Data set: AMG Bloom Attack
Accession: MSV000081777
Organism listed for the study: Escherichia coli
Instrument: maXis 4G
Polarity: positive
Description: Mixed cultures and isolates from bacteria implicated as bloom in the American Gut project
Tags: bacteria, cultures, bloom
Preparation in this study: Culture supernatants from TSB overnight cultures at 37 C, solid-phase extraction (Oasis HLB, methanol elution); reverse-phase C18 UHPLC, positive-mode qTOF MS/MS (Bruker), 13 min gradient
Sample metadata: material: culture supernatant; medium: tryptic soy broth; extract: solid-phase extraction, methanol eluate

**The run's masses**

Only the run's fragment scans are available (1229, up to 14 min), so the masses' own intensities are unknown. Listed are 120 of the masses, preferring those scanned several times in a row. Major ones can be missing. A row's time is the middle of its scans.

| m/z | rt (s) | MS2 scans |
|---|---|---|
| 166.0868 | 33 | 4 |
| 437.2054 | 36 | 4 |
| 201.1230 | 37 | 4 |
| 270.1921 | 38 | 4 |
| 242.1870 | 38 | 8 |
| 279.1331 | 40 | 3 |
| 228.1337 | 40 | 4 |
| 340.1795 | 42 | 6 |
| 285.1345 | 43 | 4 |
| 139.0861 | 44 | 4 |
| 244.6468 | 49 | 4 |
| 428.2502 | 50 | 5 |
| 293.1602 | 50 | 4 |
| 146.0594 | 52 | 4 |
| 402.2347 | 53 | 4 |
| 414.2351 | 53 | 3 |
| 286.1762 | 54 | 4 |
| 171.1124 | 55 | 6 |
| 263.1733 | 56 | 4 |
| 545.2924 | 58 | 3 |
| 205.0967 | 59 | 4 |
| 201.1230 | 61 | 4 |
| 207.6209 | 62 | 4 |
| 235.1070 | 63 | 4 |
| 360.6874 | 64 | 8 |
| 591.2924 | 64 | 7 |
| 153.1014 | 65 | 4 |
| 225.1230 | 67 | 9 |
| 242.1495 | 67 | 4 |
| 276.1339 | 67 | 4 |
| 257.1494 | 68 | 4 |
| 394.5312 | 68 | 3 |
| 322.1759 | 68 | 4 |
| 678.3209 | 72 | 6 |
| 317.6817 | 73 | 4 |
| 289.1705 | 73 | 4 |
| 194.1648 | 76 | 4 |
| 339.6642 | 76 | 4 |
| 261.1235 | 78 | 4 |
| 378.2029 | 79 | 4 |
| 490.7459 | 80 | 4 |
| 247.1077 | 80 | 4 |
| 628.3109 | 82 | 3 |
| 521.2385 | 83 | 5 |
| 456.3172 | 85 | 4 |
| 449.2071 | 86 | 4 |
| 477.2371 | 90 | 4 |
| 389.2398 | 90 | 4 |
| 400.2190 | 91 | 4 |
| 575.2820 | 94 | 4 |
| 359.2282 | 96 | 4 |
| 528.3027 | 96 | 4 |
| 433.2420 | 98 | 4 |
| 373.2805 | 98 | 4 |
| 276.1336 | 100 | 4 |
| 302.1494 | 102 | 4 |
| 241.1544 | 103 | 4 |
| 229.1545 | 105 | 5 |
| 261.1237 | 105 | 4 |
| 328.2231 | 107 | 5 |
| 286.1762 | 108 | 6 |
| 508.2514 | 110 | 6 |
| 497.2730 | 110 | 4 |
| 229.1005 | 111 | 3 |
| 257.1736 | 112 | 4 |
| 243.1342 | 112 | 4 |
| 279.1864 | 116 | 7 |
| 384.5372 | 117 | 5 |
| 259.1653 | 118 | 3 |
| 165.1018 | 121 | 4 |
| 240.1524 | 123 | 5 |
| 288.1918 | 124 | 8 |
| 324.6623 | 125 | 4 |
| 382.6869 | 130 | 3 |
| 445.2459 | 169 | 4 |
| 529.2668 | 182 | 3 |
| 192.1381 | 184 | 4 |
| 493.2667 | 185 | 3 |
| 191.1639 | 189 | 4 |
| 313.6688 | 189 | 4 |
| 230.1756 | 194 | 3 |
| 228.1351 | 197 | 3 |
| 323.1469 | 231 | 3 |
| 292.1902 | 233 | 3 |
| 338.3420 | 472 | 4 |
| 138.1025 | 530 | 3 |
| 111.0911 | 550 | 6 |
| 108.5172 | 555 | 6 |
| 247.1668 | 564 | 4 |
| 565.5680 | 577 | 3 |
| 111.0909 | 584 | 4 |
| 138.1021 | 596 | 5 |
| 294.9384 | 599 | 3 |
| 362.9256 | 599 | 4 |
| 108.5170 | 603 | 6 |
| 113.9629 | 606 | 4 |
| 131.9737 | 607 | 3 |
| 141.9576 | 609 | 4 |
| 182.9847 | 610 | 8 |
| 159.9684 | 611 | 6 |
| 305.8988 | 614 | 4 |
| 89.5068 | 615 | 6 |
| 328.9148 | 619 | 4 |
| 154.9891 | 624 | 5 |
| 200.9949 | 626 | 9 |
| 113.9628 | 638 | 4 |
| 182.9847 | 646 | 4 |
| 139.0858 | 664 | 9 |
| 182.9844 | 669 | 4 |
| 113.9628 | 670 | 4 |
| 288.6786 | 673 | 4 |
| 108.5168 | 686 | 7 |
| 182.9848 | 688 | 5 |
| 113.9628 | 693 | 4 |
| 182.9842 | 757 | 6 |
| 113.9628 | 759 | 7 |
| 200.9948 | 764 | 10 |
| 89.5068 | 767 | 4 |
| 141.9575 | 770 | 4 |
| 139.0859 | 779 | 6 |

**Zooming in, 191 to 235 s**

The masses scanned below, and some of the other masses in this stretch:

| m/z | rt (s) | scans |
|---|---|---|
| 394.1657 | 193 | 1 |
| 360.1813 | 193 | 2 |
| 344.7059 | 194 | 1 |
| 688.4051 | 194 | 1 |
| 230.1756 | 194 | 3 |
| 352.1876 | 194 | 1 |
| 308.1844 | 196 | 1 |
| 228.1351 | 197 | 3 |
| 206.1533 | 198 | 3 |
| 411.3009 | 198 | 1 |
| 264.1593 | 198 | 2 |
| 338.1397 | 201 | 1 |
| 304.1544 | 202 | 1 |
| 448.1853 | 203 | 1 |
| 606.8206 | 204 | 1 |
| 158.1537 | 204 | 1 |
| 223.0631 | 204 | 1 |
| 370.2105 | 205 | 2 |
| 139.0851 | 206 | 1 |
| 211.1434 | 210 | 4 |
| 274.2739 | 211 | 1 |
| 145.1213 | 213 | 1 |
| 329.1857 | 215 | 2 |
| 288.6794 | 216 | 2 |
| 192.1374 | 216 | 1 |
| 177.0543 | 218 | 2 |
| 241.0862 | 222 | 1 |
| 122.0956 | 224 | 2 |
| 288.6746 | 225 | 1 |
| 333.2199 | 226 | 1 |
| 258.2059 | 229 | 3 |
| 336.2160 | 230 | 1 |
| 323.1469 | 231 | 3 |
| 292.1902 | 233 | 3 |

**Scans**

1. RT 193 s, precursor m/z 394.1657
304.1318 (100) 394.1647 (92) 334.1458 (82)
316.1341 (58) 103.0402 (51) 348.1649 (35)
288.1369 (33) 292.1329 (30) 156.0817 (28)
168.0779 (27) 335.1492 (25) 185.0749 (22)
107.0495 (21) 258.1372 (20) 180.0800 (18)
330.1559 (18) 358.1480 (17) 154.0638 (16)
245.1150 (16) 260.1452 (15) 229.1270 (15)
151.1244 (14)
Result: Ion formula probably C23H24NO5+. Confidence 0.68.
Peak assignments:
103.0402: C4H7O3+
107.0495: C7H7O+
154.0638: C11H8N+
156.0817: C11H10N+
180.0800: C13H10N+
245.1150: C15H17O3+
260.1452: C19H18N+
288.1369: C20H18NO+
292.1329: C19H18NO2+
304.1318: C20H18NO2+ (loss of C3H6O3)
316.1341: C21H18NO2+ (loss of C2H6O3)
334.1458: C21H20NO3+ (loss of C2H4O2)
394.1647: precursor

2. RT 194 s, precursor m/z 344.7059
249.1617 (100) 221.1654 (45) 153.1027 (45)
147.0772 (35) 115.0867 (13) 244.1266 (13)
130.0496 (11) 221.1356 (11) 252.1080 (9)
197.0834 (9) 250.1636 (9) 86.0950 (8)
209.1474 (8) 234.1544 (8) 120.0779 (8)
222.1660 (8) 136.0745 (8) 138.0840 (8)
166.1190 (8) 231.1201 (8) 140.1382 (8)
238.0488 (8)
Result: Low-mass fragments fit 115.0867 C5H11N2O+, 86.0950 C5H12N+.

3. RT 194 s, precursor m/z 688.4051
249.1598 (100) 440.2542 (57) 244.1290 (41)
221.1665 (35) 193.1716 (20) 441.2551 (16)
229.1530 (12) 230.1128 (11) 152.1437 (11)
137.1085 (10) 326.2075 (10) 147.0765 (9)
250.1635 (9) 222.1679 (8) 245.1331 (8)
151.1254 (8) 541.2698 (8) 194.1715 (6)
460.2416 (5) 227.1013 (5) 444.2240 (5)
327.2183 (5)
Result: Low-mass fragments fit 152.1437 C10H18N+, 137.1085 C8H13N2+.

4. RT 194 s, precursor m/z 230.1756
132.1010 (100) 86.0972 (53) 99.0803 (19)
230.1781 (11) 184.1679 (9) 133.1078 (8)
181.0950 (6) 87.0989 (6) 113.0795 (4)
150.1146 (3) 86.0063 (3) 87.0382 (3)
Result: Ion C12H24NO3+, likely [M+H]+ of C12H23NO3; structure open. Confidence 0.98. Likely class: Carboxylic acids and derivatives.
Peak assignments:
86.0972: C5H12N+
99.0803: C6H11O+
132.1010: C6H14NO2+ (loss of C6H10O)
184.1679: C11H22NO+ (loss of CH2O2)

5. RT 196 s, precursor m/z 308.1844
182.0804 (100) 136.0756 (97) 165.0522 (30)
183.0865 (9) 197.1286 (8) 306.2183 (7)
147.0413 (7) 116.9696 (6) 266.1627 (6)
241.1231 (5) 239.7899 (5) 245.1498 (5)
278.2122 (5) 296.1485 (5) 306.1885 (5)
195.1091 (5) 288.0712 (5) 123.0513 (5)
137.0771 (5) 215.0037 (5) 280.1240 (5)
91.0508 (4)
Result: [M+H]+ of C17H25NO4; probably Tyr-C8:0, CCCCCCCC(=O)NC(Cc1ccc(O)cc1)C(=O)O or a near isomer. Confidence 0.70. Likely class: Carboxylic acids and derivatives. This scan alone may not settle the call.
Peak assignments:
136.0756: C8H10NO+
182.0804: C9H12NO3+
241.1231: C16H17O2+
Structure candidates for C17H25NO4 [M+H]+, most likely first:
Tyr-C8:0, CCCCCCCC(=O)NC(Cc1ccc(O)cc1)C(=O)O, p=0.18
not listed, p=0.82

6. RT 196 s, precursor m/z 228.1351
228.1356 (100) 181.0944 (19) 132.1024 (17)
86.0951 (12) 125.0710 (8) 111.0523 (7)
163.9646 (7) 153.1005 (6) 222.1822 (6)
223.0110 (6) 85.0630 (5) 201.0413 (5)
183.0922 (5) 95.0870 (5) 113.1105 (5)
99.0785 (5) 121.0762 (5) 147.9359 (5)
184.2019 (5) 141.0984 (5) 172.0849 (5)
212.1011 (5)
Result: Composition C13H19NNaO+; not identified further. Another ion of the same compound would help confirm this.

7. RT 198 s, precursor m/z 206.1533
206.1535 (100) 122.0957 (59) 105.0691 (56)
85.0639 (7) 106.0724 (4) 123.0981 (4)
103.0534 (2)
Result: Composition C13H20NO+; not identified further. Confidence 1.00.
Peak assignments:
85.0639: C5H9O+
105.0691: C8H9+
122.0957: C8H12N+ (loss of C5H8O)
206.1535: precursor

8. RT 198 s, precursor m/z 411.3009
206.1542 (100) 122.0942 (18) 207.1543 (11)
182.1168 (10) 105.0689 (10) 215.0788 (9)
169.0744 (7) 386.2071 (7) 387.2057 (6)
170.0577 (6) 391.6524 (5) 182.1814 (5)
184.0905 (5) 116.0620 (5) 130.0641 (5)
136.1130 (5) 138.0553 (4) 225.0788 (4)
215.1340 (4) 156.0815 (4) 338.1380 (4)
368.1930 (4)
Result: Ion C26H39N2O2+, likely [2M+H]+ of C13H19NO; structure open. Confidence 0.88. Likely class: Fatty Acyls. Another ion of the same compound would help confirm this.
Peak assignments:
105.0689: C8H9+
130.0641: C9H8N+
136.1130: C9H14N+
138.0553: C7H8NO2+
169.0744: C11H9N2+
182.1168: C10H16NO2+
206.1542: C13H20NO+
215.0788: C12H11N2O2+

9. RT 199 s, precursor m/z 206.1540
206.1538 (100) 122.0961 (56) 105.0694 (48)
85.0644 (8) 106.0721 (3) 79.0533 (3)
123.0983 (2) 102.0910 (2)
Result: Elutes with scan 8, and together they fit one molecule, C13H19NO, as [2M+H]+ there and [M+H]+ here. So this ion is probably C13H20NO+.
Peak assignments:
79.0533: C6H7+
85.0644: C5H9O+
105.0694: C8H9+
122.0961: C8H12N+ (loss of C5H8O)
206.1538: precursor

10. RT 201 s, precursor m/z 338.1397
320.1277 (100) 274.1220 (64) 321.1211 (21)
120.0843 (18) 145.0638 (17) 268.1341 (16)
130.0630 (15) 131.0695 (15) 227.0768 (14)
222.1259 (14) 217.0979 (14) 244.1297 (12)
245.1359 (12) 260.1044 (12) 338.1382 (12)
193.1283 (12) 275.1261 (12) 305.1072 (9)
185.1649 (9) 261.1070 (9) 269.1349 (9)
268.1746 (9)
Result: Ion formula probably C20H20NO4+. Confidence 0.53.
Peak assignments:
131.0695: C6H11O3+
145.0638: C10H9O+
222.1259: C16H16N+
260.1044: C18H14NO+ (loss of C2H6O3)
268.1341: C17H18NO2+ (loss of C3H2O2)
274.1220: C19H16NO+ (loss of CH2O2 + H2O)
320.1277: C20H18NO3+ (loss of H2O)
338.1382: precursor

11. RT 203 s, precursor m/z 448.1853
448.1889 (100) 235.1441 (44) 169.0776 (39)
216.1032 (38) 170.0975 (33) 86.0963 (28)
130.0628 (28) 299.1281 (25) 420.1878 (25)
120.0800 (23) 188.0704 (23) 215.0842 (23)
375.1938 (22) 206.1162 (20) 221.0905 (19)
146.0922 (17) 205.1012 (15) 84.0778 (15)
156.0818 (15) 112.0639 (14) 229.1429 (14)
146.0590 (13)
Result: Ion formula probably C25H26N3O5+. This scan alone may not settle the call. Confidence 0.79.
Peak assignments:
86.0963: C5H12N+
120.0800: C8H10N+
146.0590: C9H8NO+
146.0922: C5H12N3O2+
156.0818: C11H10N+
170.0975: C12H12N+
188.0704: C11H10NO2+
205.1012: C16H13+
206.1162: C12H16NO2+
215.0842: C17H11+
216.1032: C13H14NO2+
221.0905: C11H13N2O3+
235.1441: C13H19N2O2+
299.1281: C18H19O4+
420.1878: C24H26N3O4+ (loss of CO)
448.1889: precursor

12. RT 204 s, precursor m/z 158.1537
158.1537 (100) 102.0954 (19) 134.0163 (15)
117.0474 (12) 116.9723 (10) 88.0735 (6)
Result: Composition C9H20NO+; not identified further.

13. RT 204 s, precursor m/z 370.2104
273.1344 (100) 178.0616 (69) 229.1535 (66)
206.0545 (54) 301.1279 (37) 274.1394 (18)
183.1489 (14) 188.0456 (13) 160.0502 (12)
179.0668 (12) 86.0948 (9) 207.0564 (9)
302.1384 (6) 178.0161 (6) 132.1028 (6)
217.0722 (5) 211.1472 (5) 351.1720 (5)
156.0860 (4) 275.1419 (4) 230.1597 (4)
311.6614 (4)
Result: Low-mass fragments fit 132.1028 C6H14NO2+, 86.0948 C5H12N+.

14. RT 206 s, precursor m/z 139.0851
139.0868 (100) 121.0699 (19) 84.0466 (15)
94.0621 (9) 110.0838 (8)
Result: Ion formula probably C7H11N2O+. This scan alone may not settle the call.

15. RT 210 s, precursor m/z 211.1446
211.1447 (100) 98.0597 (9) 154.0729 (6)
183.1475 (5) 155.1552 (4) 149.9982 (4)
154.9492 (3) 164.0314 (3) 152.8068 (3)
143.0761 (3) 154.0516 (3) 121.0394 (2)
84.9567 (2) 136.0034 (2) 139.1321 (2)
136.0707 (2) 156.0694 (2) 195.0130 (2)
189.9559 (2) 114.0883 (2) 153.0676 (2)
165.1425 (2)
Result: [M+H]+ of C11H18N2O2; a weak lead is Cyclo(proline-leucine), CC(C)CC1NC(=O)C2CCCN2C1=O or something close to it.

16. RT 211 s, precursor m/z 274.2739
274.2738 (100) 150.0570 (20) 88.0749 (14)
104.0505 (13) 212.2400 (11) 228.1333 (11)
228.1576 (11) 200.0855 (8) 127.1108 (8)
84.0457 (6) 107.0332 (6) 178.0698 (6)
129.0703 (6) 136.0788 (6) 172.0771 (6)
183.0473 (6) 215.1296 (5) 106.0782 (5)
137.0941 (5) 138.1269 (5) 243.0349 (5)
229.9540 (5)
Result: Composition C16H36NO2+; not identified further. This scan alone may not settle the call.

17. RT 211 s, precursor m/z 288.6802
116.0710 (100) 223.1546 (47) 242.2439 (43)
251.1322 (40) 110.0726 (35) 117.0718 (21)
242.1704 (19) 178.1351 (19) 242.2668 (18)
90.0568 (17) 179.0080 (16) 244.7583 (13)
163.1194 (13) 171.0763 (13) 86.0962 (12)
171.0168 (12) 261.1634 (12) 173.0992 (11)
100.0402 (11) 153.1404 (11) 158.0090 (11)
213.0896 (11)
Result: Low-mass fragments fit 86.0962 C5H12N+.

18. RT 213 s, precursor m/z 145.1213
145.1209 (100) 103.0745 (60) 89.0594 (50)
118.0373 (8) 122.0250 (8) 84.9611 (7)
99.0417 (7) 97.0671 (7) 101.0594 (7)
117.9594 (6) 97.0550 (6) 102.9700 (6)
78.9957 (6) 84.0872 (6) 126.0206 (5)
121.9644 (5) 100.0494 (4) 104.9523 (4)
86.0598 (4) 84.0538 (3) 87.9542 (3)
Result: Ion C8H17O2+, likely [M+H]+ of C8H16O2; structure open. This scan alone may not settle the call. Confidence 0.84.
Peak assignments:
101.0594: C5H9O2+ (loss of C3H8)
103.0745: C5H11O2+ (loss of C3H6)
145.1209: precursor
Structure candidates for C8H16O2 [M+H]+, most likely first:
octanoate, CCCCCCCC(=O)O, p=0.35
Methyl heptanoate, CCCCCCC(=O)OC, p=0.24
not listed, p=0.41

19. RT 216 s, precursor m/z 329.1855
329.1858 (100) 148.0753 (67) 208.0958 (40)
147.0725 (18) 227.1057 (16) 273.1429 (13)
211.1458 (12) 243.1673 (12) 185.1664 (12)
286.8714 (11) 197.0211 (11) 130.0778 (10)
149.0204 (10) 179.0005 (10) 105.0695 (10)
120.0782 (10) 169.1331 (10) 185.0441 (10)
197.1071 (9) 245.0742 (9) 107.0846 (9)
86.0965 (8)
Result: Ion C19H25N2O3+, likely [M+H]+ of C19H24N2O3; structure open. This scan alone may not settle the call. Confidence 0.76.
Peak assignments:
86.0965: C5H12N+
105.0695: C8H9+
107.0846: C8H11+
148.0753: C9H10NO+
169.1331: C9H17N2O+
197.1071: C13H13N2+
208.0958: C11H14NO3+
211.1458: C16H19+
227.1057: C15H15O2+
329.1858: precursor

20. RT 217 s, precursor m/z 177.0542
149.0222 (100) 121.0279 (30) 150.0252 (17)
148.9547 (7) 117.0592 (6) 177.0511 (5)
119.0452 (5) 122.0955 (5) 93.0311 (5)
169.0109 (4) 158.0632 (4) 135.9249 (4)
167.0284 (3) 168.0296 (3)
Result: Composition C10H9O3+; not identified further. This scan alone may not settle the call. Confidence 0.98.
Peak assignments:
121.0279: C7H5O2+ (loss of C3H4O)
149.0222: C8H5O3+ (loss of C2H4)
Structure candidates for C10H10O4 [M+H-H2O]+, most likely first:
Monoethyl phthalate, CCOC(=O)c1ccccc1C(=O)O, p=0.32
not listed, p=0.68

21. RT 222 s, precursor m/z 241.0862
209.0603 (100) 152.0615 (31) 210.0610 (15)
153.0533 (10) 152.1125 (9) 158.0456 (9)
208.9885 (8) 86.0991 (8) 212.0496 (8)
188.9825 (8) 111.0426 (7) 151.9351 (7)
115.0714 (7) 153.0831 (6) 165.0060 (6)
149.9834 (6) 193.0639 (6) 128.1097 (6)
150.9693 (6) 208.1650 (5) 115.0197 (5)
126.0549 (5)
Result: Ion formula probably C15H13O3+. Confidence 0.61.
Peak assignments:
111.0426: C6H7O2+
153.0533: C8H9O3+ (loss of C7H4)
193.0639: C14H9O+ (loss of CH4O2)
209.0603: C14H9O2+ (loss of CH4O)
Structure candidates for C15H12O3 [M+H]+, most likely first:
Methyl 2-benzoylbenzoate, COC(=O)c1ccccc1C(=O)c1ccccc1, p=0.21
methyl 9H-xanthene-4-carboxylate, COC(=O)c1cccc2c1Oc1ccccc1C2, p=0.05
not listed, p=0.74

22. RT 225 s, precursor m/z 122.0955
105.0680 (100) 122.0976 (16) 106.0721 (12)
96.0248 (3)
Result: Composition C8H12N+; not identified further. Confidence 0.92.
Peak assignments:
105.0680: C8H9+ (loss of NH3)
122.0976: precursor

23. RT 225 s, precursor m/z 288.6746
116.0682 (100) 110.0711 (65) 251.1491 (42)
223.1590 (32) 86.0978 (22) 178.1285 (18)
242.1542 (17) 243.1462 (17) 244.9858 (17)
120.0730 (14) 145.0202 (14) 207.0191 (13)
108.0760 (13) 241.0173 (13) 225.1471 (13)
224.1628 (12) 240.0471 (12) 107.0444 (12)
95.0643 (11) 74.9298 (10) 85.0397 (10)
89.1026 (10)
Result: Low-mass fragments fit 86.0978 C5H12N+, 85.0397 C3H5N2O+. Possible markers: 86.0978 (leucine or isoleucine immonium).

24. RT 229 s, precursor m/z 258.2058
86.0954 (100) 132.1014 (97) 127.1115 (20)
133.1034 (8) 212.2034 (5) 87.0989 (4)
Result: Ion C14H28NO3+, likely [M+H]+ of C14H27NO3; structure open. Confidence 0.98. Likely class: Carboxylic acids and derivatives.
Peak assignments:
86.0954: C5H12N+
127.1115: C8H15O+
132.1014: C6H14NO2+
Structure candidates for C14H27NO3 [M+H]+, most likely first:
Leu-C8:0, CCCCCCCC(=O)NC(CC(C)C)C(=O)O, p=0.14
3-methyl-2-(octanoylamino)pentanoic acid, CCCCCCCC(=O)NC(C(=O)O)C(C)CC (in silico), p=0.06
not listed, p=0.80

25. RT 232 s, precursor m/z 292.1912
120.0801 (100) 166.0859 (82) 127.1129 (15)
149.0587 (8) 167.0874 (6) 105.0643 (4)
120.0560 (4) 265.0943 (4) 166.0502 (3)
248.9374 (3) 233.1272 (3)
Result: Tentative: Phe-C8:0 (C17H25NO3, [M+H]+), CCCCCCCC(=O)NC(Cc1ccccc1)C(=O)O, or a close isomer.
Peak assignments:
120.0801: C8H10N+
127.1129: C8H15O+
149.0587: C9H9O2+
166.0859: C9H12NO2+

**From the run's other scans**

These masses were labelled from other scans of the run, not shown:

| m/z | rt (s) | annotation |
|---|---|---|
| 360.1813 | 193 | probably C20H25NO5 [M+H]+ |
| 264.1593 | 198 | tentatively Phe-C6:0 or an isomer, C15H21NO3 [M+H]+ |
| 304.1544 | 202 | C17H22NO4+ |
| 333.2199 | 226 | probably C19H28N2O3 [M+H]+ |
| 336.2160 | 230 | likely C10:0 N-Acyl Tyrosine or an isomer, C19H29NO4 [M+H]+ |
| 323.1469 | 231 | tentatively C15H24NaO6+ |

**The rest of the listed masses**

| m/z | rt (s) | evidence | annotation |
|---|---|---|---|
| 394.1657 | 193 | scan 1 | tentatively C23H24NO5+ |
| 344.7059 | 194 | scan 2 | not assigned |
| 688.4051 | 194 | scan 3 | not assigned |
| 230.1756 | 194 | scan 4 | probably C12H23NO3 [M+H]+ |
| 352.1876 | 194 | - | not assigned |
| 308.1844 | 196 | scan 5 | likely Tyr-C8:0 or an isomer, C17H25NO4 [M+H]+ |
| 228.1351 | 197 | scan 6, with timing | probably [M+Na]+ of the molecule that gives 411.3009 (C13H19NO) |
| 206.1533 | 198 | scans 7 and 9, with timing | probably [M+H]+ of the molecule that gives 411.3009 (C13H19NO) |
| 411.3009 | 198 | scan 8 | probably C13H19NO [2M+H]+ |
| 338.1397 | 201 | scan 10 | tentatively C20H20NO4+ |
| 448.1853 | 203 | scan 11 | tentatively C25H26N3O5+ |
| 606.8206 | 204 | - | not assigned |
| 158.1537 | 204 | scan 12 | probably C9H20NO+ |
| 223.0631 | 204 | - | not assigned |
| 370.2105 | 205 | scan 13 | not assigned |
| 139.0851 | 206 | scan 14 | tentatively C7H11N2O+ |
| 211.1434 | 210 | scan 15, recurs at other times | tentatively Cyclo(proline-leucine) or an isomer, C11H18N2O2 [M+H]+ (perhaps background, or a peak's tail) |
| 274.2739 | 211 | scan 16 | probably C16H36NO2+ |
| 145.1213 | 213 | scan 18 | probably C8H16O2 [M+H]+ |
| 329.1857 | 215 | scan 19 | probably C19H24N2O3 [M+H]+ |
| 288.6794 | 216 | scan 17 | not assigned |
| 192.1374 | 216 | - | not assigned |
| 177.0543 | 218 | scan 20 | probably C10H9O3+ |
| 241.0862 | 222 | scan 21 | tentatively C15H13O3+ |
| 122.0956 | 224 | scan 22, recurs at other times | C8H12N+ (perhaps background, or a peak's tail) |
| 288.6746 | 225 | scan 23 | not assigned |
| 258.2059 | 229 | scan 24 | probably C14H27NO3 [M+H]+ |
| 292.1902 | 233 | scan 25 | tentatively Phe-C8:0 or an isomer, C17H25NO3 [M+H]+ |

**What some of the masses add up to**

- At 198 s, 3 masses probably come from one molecule, C13H19NO: 411.3009 [2M+H]+, 206.1533 [M+H]+ and 228.1351 [M+Na]+.